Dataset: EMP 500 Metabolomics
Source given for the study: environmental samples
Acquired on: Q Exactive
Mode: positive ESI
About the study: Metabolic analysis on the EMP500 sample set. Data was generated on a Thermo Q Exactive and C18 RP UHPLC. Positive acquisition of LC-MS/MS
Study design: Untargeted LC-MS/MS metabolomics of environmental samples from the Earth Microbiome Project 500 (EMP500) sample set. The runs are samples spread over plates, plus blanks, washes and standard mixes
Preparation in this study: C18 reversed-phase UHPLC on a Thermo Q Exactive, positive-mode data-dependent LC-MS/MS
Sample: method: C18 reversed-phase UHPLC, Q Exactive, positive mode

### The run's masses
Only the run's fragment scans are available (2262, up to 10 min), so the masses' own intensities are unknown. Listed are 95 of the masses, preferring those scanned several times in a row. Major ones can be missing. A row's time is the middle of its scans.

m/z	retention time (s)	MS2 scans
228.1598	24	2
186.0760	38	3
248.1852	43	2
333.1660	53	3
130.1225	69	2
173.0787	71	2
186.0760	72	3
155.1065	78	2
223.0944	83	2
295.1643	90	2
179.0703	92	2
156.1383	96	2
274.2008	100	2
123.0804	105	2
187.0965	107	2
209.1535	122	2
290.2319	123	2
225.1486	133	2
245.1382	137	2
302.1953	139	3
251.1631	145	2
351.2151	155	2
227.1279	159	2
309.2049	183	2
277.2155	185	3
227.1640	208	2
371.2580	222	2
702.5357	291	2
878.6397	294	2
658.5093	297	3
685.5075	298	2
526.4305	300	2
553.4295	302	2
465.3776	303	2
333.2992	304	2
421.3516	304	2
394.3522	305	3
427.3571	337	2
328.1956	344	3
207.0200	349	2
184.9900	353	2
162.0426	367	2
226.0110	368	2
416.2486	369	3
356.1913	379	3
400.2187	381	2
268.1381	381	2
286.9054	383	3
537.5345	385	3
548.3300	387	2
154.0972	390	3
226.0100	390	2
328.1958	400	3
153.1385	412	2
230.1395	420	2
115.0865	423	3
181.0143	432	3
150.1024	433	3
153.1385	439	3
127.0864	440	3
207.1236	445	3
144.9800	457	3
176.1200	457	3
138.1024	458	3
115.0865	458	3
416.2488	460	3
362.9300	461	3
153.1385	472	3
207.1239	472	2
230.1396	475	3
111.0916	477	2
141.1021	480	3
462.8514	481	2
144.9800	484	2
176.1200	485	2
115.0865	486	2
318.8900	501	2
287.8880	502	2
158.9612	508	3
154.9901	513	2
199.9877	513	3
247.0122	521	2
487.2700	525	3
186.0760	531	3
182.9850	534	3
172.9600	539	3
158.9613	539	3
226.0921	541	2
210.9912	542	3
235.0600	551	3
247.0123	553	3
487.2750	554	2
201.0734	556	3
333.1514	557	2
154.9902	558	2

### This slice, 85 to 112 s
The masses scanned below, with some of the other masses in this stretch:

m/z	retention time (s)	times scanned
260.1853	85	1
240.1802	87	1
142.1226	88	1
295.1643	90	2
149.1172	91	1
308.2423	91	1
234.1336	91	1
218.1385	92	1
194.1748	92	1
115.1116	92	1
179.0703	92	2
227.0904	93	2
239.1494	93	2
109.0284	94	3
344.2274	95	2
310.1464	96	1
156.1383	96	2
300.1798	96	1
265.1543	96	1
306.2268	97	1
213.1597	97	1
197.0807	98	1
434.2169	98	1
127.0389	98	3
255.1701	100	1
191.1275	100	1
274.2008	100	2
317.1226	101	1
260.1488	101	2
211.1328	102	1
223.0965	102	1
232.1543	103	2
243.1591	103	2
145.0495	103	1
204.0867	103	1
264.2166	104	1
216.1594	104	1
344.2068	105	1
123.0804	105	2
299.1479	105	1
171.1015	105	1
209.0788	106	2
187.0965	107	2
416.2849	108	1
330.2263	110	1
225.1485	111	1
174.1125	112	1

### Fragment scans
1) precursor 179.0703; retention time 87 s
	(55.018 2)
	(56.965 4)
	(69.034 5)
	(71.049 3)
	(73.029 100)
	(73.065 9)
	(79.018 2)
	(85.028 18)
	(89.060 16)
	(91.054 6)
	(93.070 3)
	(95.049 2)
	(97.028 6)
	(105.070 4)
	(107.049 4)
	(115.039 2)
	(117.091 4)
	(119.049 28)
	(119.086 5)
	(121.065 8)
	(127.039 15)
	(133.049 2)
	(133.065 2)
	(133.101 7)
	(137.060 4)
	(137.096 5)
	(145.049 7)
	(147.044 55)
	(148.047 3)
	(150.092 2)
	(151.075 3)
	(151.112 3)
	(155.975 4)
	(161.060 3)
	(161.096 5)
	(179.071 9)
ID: Composition C10H11O3+; not identified further.

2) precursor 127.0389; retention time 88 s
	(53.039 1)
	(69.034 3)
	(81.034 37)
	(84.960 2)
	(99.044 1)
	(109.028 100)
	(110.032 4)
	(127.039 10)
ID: Assigned product ions: 109.028 C6H5O2+, 81.034 C5H5O+. Composition C6H7O3+; not identified further.

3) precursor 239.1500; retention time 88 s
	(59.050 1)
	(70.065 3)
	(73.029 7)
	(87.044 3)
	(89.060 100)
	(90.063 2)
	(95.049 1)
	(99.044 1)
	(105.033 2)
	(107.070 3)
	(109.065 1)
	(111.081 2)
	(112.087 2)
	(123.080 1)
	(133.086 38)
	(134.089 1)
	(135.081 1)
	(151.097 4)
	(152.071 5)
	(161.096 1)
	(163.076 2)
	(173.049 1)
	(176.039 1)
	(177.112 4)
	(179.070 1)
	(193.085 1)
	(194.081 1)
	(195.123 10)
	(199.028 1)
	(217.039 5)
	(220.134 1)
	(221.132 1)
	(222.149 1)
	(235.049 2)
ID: Composition C10H23O6+; not identified further. Class: Organooxygen compounds. May be an in-source fragment.

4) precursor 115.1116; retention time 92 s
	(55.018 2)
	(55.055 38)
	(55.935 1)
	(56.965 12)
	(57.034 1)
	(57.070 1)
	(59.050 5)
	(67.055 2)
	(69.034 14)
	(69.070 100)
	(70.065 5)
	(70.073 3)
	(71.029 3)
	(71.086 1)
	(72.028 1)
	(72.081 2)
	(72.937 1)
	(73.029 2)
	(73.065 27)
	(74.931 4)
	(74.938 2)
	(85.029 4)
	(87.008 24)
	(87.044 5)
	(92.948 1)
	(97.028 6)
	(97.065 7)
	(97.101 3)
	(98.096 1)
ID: Ion C7H15O+, likely [M+H]+ of C7H14O; structure open. Class: Organooxygen compounds.

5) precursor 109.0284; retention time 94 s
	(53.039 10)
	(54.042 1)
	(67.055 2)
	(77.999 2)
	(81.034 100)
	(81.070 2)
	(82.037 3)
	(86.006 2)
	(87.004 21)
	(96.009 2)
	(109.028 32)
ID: Composition C6H5O2+; not identified further. May be an in-source fragment.

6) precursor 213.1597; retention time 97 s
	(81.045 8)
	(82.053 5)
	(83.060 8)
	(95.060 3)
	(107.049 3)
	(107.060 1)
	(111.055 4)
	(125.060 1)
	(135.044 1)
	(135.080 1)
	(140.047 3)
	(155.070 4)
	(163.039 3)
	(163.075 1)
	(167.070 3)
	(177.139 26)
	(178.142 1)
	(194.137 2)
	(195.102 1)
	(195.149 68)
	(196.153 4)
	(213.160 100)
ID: Composition C11H21N2O2+; not identified further.

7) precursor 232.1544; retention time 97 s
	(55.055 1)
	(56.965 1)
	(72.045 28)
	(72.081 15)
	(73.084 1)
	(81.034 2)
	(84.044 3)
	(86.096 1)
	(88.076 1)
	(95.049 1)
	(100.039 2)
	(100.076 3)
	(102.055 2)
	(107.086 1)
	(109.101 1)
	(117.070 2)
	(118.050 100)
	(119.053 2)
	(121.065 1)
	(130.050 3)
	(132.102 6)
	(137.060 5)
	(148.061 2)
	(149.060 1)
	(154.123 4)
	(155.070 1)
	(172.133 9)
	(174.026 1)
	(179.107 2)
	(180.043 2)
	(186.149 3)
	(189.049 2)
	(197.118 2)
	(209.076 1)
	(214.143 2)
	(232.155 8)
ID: Composition C11H22NO4+; not identified further.

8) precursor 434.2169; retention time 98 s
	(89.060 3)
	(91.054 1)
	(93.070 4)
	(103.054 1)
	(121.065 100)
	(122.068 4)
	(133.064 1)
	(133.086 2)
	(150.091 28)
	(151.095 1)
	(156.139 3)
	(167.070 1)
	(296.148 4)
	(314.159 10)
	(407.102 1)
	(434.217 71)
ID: Candidate ion formulas, none certain: C23H32NO7+, score 0.85. By mass alone: 150.091 C9H12NO+, 121.065 C8H9O+.

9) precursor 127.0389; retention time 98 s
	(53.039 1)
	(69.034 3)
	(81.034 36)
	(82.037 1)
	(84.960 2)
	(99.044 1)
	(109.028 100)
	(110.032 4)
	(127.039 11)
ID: Composition C6H7O3+; not identified further.

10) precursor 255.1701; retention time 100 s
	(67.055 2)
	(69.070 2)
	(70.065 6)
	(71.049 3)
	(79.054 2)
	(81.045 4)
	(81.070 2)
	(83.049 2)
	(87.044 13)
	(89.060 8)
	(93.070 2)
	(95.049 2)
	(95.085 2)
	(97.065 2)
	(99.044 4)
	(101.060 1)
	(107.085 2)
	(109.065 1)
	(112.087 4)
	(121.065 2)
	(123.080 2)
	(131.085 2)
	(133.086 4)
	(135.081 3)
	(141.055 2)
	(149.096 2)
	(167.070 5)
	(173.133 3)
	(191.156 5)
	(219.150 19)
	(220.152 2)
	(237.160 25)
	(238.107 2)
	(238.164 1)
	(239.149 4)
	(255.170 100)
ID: Tentative composition C13H23N2O3+.

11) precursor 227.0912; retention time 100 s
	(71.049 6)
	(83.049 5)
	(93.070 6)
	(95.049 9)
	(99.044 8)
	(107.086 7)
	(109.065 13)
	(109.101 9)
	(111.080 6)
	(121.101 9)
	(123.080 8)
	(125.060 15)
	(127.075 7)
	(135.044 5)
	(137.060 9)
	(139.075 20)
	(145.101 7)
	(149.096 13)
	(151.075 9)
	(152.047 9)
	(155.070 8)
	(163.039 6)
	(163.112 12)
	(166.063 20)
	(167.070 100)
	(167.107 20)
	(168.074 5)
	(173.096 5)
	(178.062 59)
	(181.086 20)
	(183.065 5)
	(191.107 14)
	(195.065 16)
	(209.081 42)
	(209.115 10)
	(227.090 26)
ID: Ion C11H15O5+, likely [M+H]+ of C11H14O5; structure open.

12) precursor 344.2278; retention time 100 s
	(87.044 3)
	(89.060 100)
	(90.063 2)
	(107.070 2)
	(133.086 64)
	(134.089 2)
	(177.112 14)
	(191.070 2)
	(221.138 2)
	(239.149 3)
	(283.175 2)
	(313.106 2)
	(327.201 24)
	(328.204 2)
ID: Best structure, with high confidence: heptaethylene glycol, OCCOCCOCCOCCOCCOCCOCCO (C14H30O8, [M+NH4]+). Class: Organooxygen compounds.
Chance of each structure for C14H30O8 [M+NH4]+: 0.96 heptaethylene glycol, OCCOCCOCCOCCOCCOCCOCCO; 0.04 other

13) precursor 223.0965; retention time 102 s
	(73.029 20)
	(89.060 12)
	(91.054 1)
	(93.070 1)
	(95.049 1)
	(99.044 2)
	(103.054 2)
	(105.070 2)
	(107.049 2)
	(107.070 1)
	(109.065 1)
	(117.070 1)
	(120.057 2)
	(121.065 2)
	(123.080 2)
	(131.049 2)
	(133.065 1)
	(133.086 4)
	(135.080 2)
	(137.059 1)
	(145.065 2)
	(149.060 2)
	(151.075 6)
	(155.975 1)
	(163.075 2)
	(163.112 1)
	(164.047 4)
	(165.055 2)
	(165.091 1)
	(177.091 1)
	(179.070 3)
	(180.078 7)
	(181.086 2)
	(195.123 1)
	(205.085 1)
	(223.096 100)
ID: Composition C12H15O4+; not identified further.

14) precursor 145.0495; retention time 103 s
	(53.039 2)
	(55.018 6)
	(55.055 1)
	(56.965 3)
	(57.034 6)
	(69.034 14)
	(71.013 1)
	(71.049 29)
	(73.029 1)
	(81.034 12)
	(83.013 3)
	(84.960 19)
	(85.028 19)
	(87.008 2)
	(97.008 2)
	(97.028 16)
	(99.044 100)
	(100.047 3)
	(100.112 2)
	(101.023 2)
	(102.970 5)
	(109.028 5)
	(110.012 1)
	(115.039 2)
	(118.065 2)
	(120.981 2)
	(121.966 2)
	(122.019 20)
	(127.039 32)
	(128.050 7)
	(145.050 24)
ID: Level 3: related to the [M+H-H2O]+ ion of Monomethyl glutaric acid, COC(=O)CCCC(=O)O, with +O (+15.9949 Da). Ion formula C6H9O4+. The scaffold is a hypothesis.

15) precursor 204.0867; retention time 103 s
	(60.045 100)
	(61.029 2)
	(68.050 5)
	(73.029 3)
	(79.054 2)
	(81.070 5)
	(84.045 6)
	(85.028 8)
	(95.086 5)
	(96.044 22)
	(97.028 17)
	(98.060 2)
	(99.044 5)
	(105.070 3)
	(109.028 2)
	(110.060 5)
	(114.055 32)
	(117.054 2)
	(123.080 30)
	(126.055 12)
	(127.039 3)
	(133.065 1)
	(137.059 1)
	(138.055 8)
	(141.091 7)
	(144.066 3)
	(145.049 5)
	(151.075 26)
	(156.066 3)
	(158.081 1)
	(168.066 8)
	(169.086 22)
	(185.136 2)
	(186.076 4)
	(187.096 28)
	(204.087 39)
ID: Composition C8H14NO5+; not identified further.

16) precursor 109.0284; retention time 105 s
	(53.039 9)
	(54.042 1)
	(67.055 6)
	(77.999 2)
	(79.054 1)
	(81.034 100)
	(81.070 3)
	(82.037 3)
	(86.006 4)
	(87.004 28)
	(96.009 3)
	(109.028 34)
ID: Composition C6H5O2+; not identified further.
Chance of each structure: 0.27 1,4-benzoquinone, O=C1C=CC(=O)C=C1 as [M+H]+; 0.10 5-Hydroxymethyl-2-furancarboxaldehyde, O=Cc1ccc(CO)o1 as [M+H-H2O]+; 0.06 1,2-Benzoquinone, O=C1C=CC=CC1=O as [M+H]+; 0.57 other

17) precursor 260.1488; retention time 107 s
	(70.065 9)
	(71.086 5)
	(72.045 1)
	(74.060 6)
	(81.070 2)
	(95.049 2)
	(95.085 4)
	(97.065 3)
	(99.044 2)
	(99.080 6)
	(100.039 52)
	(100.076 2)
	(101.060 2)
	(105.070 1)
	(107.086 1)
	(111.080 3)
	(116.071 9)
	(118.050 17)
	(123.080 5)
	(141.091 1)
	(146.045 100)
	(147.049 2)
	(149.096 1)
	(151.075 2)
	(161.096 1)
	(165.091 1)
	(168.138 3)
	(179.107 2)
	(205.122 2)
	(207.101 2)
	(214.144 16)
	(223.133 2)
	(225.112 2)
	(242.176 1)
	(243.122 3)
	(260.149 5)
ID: Ion C12H22NO5+, likely [M+H]+ of C12H21NO5; structure open. Class: Carboxylic acids and derivatives.

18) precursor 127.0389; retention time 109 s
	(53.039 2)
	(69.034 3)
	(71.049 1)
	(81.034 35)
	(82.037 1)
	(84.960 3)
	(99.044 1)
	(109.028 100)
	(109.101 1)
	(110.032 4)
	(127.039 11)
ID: Composition C6H7O3+; not identified further.

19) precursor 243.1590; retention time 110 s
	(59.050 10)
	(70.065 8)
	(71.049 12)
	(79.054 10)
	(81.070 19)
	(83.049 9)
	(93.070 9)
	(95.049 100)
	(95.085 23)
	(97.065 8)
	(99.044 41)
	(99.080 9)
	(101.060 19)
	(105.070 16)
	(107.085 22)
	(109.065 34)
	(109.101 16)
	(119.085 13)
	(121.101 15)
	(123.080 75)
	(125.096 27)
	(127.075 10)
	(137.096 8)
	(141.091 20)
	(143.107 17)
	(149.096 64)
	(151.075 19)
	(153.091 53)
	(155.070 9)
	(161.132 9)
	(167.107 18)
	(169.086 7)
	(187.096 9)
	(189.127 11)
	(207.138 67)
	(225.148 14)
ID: Ion C13H23O4+, likely [M+H]+ of C13H22O4; structure open.

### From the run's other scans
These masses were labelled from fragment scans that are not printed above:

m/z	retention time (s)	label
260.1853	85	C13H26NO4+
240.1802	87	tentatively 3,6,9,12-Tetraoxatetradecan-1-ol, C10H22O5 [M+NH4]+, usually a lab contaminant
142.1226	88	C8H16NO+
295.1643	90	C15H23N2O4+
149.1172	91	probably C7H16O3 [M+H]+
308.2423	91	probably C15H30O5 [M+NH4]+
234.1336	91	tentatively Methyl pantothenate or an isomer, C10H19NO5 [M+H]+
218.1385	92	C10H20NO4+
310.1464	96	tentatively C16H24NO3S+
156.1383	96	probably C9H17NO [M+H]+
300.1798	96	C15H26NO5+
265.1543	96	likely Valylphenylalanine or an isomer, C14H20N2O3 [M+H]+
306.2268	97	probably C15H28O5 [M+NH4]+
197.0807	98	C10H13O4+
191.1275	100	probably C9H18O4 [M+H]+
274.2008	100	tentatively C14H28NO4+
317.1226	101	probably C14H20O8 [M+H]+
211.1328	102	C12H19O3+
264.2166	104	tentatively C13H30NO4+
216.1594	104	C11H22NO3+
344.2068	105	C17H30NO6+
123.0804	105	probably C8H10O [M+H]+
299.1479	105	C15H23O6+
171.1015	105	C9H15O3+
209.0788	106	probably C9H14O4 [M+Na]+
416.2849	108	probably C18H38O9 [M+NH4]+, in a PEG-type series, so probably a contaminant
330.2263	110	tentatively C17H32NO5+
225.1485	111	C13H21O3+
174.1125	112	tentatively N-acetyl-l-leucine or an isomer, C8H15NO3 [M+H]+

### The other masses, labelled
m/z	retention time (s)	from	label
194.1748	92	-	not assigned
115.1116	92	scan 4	probably C7H14O [M+H]+
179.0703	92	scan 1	C10H11O3+
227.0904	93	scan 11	probably C11H14O5 [M+H]+
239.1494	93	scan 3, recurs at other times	C10H23O6+ (perhaps background, or a peak's tail)
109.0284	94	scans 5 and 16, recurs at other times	C6H5O2+ (perhaps background, or a peak's tail)
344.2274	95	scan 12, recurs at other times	heptaethylene glycol, C14H30O8 [M+NH4]+, usually a lab contaminant (perhaps background, or a peak's tail)
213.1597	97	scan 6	C11H21N2O2+
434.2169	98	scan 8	not assigned
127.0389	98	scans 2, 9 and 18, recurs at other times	C6H7O3+ (perhaps background, or a peak's tail)
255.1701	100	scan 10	tentatively C13H23N2O3+
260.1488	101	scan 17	probably C12H21NO5 [M+H]+
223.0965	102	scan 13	C12H15O4+
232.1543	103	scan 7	C11H22NO4+
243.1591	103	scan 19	probably C13H22O4 [M+H]+
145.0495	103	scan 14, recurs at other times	C6H9O4+ (perhaps background, or a peak's tail)
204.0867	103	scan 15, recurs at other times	C8H14NO5+ (perhaps background, or a peak's tail)
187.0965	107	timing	probably [M+H]+ of the molecule that gives 209.0788 (C9H14O4)

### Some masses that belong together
- At 106 s, 2 masses probably come from one molecule, C9H14O4: 209.0788 [M+Na]+ and 187.0965 [M+H]+.